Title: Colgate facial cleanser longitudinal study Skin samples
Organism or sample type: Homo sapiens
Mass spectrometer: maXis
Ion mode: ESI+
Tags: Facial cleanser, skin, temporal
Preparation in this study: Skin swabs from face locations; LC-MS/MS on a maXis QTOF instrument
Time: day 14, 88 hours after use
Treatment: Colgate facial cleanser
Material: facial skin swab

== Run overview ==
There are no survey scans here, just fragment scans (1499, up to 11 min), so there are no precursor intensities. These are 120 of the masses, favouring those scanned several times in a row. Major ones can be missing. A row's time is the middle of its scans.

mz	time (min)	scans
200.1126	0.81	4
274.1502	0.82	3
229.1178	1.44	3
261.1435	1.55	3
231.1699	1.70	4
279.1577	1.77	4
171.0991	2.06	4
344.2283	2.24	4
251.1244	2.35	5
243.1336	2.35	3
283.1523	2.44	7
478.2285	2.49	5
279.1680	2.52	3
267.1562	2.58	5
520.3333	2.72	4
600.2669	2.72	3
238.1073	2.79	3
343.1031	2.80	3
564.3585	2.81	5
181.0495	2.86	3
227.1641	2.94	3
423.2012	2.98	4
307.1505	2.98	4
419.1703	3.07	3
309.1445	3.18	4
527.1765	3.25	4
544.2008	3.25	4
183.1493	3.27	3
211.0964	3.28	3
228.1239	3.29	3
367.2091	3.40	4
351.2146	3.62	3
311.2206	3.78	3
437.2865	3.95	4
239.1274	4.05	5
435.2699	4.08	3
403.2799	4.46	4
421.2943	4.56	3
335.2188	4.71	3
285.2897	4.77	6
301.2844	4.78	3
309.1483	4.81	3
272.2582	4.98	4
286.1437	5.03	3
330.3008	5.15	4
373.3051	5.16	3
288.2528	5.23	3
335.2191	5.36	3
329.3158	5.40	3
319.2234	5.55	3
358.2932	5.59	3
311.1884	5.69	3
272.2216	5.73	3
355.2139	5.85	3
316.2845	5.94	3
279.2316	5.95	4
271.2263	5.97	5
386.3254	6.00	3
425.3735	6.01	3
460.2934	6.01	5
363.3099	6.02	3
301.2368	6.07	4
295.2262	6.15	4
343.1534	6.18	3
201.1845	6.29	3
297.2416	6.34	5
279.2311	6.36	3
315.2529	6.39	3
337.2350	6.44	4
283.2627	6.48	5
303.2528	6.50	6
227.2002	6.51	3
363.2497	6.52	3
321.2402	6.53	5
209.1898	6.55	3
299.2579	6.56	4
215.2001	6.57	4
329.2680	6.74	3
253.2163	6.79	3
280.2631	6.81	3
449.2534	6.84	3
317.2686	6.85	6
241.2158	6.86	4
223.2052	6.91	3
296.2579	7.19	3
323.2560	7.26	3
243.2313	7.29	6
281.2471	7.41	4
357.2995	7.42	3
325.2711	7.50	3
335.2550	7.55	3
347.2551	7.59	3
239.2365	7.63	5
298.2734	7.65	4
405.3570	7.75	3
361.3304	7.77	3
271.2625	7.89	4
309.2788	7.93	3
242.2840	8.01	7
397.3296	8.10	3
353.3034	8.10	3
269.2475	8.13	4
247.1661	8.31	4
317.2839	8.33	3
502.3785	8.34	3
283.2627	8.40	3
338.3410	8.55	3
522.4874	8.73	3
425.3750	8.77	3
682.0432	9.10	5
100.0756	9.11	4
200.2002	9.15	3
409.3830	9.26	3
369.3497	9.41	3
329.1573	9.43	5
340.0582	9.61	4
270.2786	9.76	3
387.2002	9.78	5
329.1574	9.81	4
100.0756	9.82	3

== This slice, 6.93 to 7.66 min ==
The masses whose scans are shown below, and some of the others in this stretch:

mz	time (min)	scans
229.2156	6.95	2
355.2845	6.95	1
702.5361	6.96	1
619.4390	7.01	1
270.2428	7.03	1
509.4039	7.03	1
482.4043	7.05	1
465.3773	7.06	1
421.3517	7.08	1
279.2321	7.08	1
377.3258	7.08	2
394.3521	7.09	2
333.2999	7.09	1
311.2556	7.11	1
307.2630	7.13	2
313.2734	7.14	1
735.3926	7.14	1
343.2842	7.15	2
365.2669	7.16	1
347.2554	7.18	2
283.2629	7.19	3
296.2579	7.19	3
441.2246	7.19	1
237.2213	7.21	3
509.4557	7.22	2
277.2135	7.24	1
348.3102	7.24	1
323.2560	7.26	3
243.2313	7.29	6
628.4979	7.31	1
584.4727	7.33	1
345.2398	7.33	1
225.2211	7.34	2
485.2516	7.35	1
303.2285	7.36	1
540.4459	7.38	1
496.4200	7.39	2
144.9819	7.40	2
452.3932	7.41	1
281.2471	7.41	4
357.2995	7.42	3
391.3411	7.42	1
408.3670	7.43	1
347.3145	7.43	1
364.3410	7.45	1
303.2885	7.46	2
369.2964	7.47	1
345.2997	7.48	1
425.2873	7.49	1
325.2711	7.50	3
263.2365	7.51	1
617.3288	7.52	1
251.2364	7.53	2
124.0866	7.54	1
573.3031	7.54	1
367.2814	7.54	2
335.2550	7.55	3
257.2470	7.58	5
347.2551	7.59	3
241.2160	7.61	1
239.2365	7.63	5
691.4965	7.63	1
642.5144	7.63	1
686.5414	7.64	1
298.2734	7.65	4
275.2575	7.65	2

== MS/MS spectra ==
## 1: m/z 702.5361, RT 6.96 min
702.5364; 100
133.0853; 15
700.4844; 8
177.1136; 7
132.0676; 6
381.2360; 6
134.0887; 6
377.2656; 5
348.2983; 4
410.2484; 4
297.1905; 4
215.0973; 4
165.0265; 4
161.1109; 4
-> Best ion formula, uncertain: C35H76NO12+. This ion alone may not settle the call.

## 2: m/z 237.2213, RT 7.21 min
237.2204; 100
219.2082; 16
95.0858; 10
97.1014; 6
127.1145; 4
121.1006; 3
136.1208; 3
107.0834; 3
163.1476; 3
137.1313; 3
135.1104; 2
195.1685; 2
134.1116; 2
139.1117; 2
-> C16H29O+; most likely C16H28O as [M+H]+. No structure assigned.

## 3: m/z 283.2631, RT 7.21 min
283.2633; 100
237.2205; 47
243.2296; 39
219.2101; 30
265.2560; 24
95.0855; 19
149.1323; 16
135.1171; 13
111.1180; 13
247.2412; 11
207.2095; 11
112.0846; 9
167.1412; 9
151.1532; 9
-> Composition C18H35O2+; not identified further. (p = 1.00). Likely class: Fatty Acyls.
Peak assignments: 95.0855: C7H11+; 111.1180: C8H15+; 135.1171: C10H15+; 149.1323: C11H17+; 207.2095: C15H27+ (loss of C3H8O2); 219.2101: C16H27+; 237.2205: C16H29O+ (loss of C2H6O); 243.2296: C15H31O2+ (loss of C3H4); 247.2412: C18H31+ (loss of 2 H2O); 283.2633: C18H35O2+ (precursor)

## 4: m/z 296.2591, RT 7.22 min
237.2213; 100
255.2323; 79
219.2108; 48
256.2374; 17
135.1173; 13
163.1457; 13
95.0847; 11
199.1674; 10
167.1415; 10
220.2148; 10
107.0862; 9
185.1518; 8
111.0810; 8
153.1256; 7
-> Best ion formula, uncertain: C18H34NO2+. This ion alone may not settle the call. (p = 0.79).
Peak assignments: 95.0847: C7H11+; 107.0862: C8H11+; 111.0810: C7H11O+; 135.1173: C10H15+; 167.1415: C11H19O+; 185.1518: C11H21O2+; 199.1674: C12H23O2+ (loss of C6H11N); 219.2108: C16H27+ (loss of C2H7NO2); 237.2213: C16H29O+ (loss of C2H5NO); 255.2323: C16H31O2+ (loss of C2H3N)

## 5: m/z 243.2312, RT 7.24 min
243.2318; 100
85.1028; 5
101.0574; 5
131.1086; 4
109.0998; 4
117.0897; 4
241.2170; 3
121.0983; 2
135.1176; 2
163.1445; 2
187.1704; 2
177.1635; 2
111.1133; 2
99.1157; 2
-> C15H31O2+; most likely C15H30O2 as [M+H]+. No structure assigned.

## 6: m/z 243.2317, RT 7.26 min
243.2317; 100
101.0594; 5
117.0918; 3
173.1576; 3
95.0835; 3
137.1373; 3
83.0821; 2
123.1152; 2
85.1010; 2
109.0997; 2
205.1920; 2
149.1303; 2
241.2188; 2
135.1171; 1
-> C15H31O2+; most likely C15H30O2 as [M+H]+. No structure assigned.

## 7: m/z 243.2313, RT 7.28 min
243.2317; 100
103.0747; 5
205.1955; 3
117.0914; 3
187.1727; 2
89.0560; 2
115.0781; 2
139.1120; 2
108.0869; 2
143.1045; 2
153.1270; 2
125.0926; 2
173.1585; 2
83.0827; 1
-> Tentatively Methyl tetradecanoate, CCCCCCCCCCCCCC(=O)OC or a related isomer (C15H30O2, [M+H]+).

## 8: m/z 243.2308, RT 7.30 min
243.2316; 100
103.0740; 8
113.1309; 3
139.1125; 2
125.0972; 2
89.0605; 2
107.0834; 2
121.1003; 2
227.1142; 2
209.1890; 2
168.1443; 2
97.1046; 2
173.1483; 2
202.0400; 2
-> Tentatively Methyl tetradecanoate, CCCCCCCCCCCCCC(=O)OC or a related isomer (C15H30O2, [M+H]+).

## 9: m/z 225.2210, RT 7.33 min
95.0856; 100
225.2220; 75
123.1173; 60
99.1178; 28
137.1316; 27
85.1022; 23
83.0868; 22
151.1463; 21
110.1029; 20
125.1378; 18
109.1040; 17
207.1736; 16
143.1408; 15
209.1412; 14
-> Comes out with scan 7, and the two masses fit one molecule, C15H30O2, as [M+H]+ there and [M+H-H2O]+ here. The ion is then C15H29O+.
Peak assignments: 85.1022: C6H13+; 95.0856: C7H11+; 99.1178: C7H15+; 123.1173: C9H15+; 137.1316: C10H17+ (loss of C5H12O); 225.2220: C15H29O+ (precursor)
Chance of each structure for C15H30O2 [M+H-H2O]+: 0.14 Pentadecanoic acid, CCCCCCCCCCCCCCC(=O)O; 0.86 something else

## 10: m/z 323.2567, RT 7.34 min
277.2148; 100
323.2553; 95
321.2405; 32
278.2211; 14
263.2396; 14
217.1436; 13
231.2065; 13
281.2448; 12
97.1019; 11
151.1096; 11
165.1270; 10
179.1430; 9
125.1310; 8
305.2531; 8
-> C20H35O3+; most likely C20H34O3 as [M+H]+. No structure assigned. (p = 0.74). Likely class: Fatty Acyls.
Peak assignments: 97.1019: C7H13+; 125.1310: C9H17+; 165.1270: C11H17O+; 179.1430: C12H19O+; 277.2148: C18H29O2+ (loss of C2H6O); 281.2448: C18H33O2+ (loss of C2H2O); 323.2553: C20H35O3+ (precursor)

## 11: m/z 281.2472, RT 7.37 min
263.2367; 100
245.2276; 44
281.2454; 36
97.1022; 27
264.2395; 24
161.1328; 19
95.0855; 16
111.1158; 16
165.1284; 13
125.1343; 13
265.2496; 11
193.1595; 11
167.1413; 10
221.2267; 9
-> C18H33O2+; most likely C18H32O2 as [M+H]+. No structure assigned. (p = 0.81).
Peak assignments: 95.0855: C7H11+; 97.1022: C7H13+; 111.1158: C8H15+; 165.1284: C11H17O+; 193.1595: C13H21O+ (loss of C5H12O); 221.2267: C16H29+ (loss of C2H4O2); 245.2276: C18H29+ (loss of 2 H2O); 263.2367: C18H31O+ (loss of H2O); 281.2454: C18H33O2+ (precursor)

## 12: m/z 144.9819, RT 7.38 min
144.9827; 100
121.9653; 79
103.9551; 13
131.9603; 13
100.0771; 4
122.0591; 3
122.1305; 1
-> Best ion formula, uncertain: C5H2N2NaS+. This scan alone may not settle the call. Some main peaks are unassigned, so the spectrum may be mixed.

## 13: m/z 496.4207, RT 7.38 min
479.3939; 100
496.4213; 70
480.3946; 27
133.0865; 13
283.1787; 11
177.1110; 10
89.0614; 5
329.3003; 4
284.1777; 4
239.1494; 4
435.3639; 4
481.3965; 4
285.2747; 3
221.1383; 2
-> Tentatively 3,6,9,12,15,18-Hexaoxadotriacontan-1-ol, CCCCCCCCCCCCCCOCCOCCOCCOCCOCCOCCO or a related isomer (C26H54O7, [M+NH4]+). (p = 0.67). Likely class: Organooxygen compounds.
Peak assignments: 479.3939: C26H55O7+ (loss of NH3); 496.4213: C26H58NO7+ (precursor)

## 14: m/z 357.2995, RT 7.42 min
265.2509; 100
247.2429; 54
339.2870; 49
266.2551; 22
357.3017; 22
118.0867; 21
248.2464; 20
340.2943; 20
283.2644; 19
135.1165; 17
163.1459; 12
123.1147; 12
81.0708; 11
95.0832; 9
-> C21H41O4+; most likely C21H40O4 as [M+H]+. No structure assigned. This scan alone may not settle the call. (p = 0.83).
Peak assignments: 81.0708: C6H9+; 135.1165: C10H15+; 247.2429: C18H31+; 265.2509: C18H33O+ (loss of C3H8O3); 283.2644: C18H35O2+ (loss of C3H6O2); 339.2870: C21H39O3+ (loss of H2O); 357.3017: C21H41O4+ (precursor)

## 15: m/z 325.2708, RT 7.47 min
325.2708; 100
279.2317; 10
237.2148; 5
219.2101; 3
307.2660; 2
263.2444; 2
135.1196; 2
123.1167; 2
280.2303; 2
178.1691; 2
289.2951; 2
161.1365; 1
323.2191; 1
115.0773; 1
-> Composition C20H37O3+; not identified further. This scan alone may not settle the call.

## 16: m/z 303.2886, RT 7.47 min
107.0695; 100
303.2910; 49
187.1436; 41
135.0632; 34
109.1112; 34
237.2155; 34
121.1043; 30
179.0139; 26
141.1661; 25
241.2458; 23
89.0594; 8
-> Best ion formula, uncertain: C18H39O3+.

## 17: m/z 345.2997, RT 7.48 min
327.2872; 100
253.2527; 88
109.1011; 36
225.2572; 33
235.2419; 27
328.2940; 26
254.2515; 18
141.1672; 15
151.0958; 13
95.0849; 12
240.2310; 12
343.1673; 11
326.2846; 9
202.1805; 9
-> A weak lead: MG 17:0, C20H40O4, [M+H]+. (p = 0.65).
Peak assignments: 95.0849: C7H11+; 109.1011: C8H13+; 151.0958: C6H15O4+; 225.2572: C16H33+; 235.2419: C17H31+; 253.2527: C17H33O+ (loss of C3H8O3); 327.2872: C20H39O3+ (loss of H2O)

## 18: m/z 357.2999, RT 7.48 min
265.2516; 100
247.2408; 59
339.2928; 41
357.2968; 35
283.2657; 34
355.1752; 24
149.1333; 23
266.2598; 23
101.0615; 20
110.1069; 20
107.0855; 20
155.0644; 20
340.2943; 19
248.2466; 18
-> C21H41O4+; most likely C21H40O4 as [M+H]+. No structure assigned.

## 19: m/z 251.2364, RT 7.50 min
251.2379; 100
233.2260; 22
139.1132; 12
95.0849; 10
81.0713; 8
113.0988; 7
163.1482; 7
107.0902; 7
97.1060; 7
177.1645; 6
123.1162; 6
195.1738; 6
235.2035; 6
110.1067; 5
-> C17H31O+; most likely C17H30O as [M+H]+. No structure assigned. (p = 0.72).
Peak assignments: 95.0849: C7H11+; 123.1162: C9H15+; 163.1482: C12H19+ (loss of C5H12O); 177.1645: C13H21+ (loss of C4H10O); 195.1738: C13H23O+ (loss of C4H8); 233.2260: C17H29+ (loss of H2O); 235.2035: C16H27O+ (loss of CH4); 251.2379: C17H31O+ (precursor)
Chance of each structure for C17H30O [M+H]+: 0.24 CCC(O)C1C2CCC3C2C(C)(C)CCCC31C; 0.07 9R,10S-epoxy-3Z,6Z-heptadecadiene, CCC=CCC=CCC1OC1CCCCCCC; 0.07 CC1CC(C2CC3CCC2(C)C3(C)C)CCC1O; 0.62 something else

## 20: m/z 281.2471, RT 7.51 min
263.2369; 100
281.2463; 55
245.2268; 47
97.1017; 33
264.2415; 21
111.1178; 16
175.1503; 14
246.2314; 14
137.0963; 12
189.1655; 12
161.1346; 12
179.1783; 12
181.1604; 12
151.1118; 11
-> C18H33O2+; most likely C18H32O2 as [M+H]+. No structure assigned. (p = 0.82). Likely class: Fatty Acyls.
Peak assignments: 97.1017: C7H13+; 111.1178: C8H15+; 137.0963: C9H13O+; 151.1118: C10H15O+; 179.1783: C13H23+; 245.2268: C18H29+ (loss of 2 H2O); 263.2369: C18H31O+ (loss of H2O); 281.2463: C18H33O2+ (precursor)

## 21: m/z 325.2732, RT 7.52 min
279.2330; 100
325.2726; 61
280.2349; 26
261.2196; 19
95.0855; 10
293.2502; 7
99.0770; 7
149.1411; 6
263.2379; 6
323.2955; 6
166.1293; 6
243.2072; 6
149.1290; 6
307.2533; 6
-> C20H37O3+; most likely C20H36O3 as [M+H]+. No structure assigned. (p = 0.80).
Peak assignments: 95.0855: C7H11+; 261.2196: C18H29O+; 263.2379: C18H31O+ (loss of C2H6O2); 279.2330: C18H31O2+ (loss of C2H6O); 325.2726: C20H37O3+ (precursor)

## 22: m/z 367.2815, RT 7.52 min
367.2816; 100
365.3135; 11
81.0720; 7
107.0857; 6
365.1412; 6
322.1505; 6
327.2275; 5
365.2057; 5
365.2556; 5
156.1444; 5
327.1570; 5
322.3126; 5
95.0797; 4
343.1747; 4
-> Appears at about the same time as scan 17, and together they fit one molecule, C20H40O4, as [M+H]+ there and [M+Na]+ here. The ion is then C20H40NaO4+.

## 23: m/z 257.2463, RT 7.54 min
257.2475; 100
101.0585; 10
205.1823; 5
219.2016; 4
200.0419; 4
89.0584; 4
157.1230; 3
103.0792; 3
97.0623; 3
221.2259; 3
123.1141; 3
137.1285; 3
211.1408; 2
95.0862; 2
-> C16H33O2+; most likely C16H32O2 as [M+H]+. No structure assigned.

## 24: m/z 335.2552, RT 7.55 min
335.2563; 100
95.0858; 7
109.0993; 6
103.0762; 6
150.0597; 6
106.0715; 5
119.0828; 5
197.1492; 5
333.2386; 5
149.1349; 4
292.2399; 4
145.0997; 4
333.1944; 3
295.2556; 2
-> Composition C19H36NaO3+; not identified further. This ion alone may not settle the call.

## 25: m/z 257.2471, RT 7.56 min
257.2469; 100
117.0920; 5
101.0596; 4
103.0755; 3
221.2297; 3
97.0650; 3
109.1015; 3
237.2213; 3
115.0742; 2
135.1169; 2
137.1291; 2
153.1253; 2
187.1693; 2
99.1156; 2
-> Composition C16H33O2+; not identified further.

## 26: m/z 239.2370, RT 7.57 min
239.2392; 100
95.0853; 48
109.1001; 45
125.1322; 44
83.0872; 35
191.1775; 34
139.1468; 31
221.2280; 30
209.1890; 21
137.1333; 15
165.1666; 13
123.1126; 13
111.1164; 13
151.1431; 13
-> Elutes with scan 23, and the two masses fit one molecule, C16H32O2, as [M+H]+ there and [M+H-H2O]+ here. Going by this scan only: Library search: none. Tentative formulas, best first: C16H31O+ 0.94. Assuming C16H31O+: peaks explained: 209.1890 C14H25O+, 191.1775 C14H23+, 139.1468 C10H19+, 137.1333 C10H17+, 125.1322 C9H17+, 111.1164 C8H15+, 109.1001 C8H13+, 95.0853 C7H11+.

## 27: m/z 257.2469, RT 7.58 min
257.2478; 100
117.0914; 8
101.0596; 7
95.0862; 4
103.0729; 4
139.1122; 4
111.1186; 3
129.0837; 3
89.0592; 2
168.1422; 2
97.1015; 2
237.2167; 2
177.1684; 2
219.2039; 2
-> Composition C16H33O2+; not identified further.

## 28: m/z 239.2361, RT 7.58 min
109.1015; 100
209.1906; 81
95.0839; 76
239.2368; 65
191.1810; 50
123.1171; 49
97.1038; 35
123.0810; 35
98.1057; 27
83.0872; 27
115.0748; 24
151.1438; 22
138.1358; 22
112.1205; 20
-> Comes out with scan 23, and together they fit one molecule, C16H32O2, as [M+H]+ there and [M+H-H2O]+ here. The ion is then C16H31O+.

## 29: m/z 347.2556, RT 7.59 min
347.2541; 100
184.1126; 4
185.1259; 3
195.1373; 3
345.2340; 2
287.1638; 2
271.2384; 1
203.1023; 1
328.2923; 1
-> Composition C20H36NaO3+; not identified further. This ion alone may not settle the call.

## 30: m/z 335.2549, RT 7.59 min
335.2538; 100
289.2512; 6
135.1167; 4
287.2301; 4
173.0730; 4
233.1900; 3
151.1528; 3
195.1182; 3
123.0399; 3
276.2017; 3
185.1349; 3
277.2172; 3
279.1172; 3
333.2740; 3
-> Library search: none. Formula: undetermined. Neutral losses: CH2O2 to 289.2512. Small ions: 135.1167 C10H15+.

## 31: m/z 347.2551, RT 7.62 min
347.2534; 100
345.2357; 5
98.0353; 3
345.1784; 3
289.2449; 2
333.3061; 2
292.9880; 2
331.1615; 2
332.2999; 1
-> Best ion formula, uncertain: C20H36NaO3+. This ion alone may not settle the call.

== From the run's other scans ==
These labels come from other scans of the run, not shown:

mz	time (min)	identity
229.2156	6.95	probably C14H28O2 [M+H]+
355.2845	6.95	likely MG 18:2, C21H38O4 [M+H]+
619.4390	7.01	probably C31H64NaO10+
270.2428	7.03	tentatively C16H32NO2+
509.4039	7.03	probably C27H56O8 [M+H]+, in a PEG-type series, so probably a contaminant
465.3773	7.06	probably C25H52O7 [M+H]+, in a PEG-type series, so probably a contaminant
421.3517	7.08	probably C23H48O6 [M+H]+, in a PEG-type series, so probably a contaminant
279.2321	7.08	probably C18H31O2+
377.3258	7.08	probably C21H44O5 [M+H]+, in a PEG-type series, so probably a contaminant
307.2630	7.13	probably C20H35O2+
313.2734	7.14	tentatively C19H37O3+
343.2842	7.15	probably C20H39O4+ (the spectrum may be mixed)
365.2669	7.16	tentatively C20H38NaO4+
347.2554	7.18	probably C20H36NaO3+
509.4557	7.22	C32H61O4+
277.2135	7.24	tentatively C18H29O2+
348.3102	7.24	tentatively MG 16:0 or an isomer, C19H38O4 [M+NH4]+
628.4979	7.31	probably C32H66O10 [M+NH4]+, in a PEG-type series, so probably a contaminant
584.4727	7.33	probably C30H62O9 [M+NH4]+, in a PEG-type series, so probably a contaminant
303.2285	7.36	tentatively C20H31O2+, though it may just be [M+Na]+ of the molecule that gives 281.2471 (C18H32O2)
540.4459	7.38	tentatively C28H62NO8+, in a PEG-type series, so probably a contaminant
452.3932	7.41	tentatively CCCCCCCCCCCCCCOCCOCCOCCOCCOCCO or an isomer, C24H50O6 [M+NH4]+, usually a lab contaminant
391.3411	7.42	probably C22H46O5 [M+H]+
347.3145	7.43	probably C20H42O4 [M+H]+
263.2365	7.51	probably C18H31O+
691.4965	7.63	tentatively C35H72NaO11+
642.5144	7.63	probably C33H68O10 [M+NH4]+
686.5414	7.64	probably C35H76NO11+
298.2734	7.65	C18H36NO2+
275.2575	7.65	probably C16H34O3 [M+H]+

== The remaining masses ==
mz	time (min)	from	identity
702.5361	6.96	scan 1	tentatively C35H76NO12+
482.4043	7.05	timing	probably [M+NH4]+ of the molecule that gives 465.3773 (C25H52O7), in a PEG-type series, so probably a contaminant
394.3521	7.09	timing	probably [M+NH4]+ of the molecule that gives 377.3258 (C21H44O5), in a PEG-type series, so probably a contaminant
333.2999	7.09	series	likely an ethoxylated polymer, in a series 44.026 Da apart in neutral mass
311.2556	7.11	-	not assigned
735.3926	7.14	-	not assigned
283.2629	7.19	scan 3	C18H35O2+
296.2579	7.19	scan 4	tentatively C18H34NO2+
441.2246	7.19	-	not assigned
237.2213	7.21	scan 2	probably C16H28O [M+H]+
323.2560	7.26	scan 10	probably C20H34O3 [M+H]+
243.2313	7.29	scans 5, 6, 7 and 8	tentatively Methyl tetradecanoate or an isomer, C15H30O2 [M+H]+
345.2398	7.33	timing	probably [M+Na]+ of the molecule that gives 323.2560 (C20H34O3)
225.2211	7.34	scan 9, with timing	probably [M+H-H2O]+ of the molecule that gives 243.2313 (tentatively Methyl tetradecanoate or an isomer)
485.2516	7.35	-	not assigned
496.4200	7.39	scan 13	tentatively 3,6,9,12,15,18-Hexaoxadotriacontan-1-ol or an isomer, C26H54O7 [M+NH4]+, usually a lab contaminant
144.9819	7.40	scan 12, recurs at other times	tentatively C5H2N2NaS+ (the spectrum may be mixed) (perhaps background, or a peak's tail)
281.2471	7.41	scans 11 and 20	probably C18H32O2 [M+H]+
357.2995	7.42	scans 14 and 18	probably C21H40O4 [M+H]+
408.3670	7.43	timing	probably [M+NH4]+ of the molecule that gives 391.3411 (C22H46O5)
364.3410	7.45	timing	probably [M+NH4]+ of the molecule that gives 347.3145 (C20H42O4)
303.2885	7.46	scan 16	tentatively C18H39O3+
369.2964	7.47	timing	probably [M+Na]+ of the molecule that gives 347.3145 (C20H42O4)
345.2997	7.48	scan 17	tentatively MG 17:0, C20H40O4 [M+H]+
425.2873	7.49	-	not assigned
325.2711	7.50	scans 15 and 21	probably C20H36O3 [M+H]+
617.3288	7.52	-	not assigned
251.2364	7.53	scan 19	probably C17H30O [M+H]+
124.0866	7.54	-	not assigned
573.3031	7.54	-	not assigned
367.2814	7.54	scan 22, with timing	probably [M+Na]+ of the molecule that gives 345.2997 (tentatively MG 17:0)
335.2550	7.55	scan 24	probably C19H36NaO3+
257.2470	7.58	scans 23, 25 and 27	probably C16H32O2 [M+H]+
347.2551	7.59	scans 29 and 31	probably C20H36NaO3+
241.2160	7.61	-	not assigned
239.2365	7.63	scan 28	probably C16H30O [M+H]+

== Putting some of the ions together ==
- At 7.06 min, 2 masses probably come from one molecule, C25H52O7, in a PEG-type series, so probably a contaminant: 465.3773 [M+H]+ and 482.4043 [M+NH4]+.
- At 7.08 min, 2 masses probably come from one molecule, C21H44O5, in a PEG-type series, so probably a contaminant: 377.3258 [M+H]+ and 394.3521 [M+NH4]+.
- At 7.26 min, 2 masses probably come from one molecule, C20H34O3: 323.2560 [M+H]+ and 345.2398 [M+Na]+.
- At 7.29 min, 2 masses probably come from one molecule, tentatively Methyl tetradecanoate or an isomer (C15H30O2): 243.2313 [M+H]+ and 225.2211 [M+H-H2O]+.
- At 7.42 min, 2 masses probably come from one molecule, C22H46O5: 391.3411 [M+H]+ and 408.3670 [M+NH4]+.
- At 7.43 min, 3 masses probably come from one molecule, C20H42O4: 347.3145 [M+H]+, 369.2964 [M+Na]+ and 364.3410 [M+NH4]+.
- At 7.48 min, 2 masses probably come from one molecule, tentatively MG 17:0 (C20H40O4): 345.2997 [M+H]+ and 367.2814 [M+Na]+.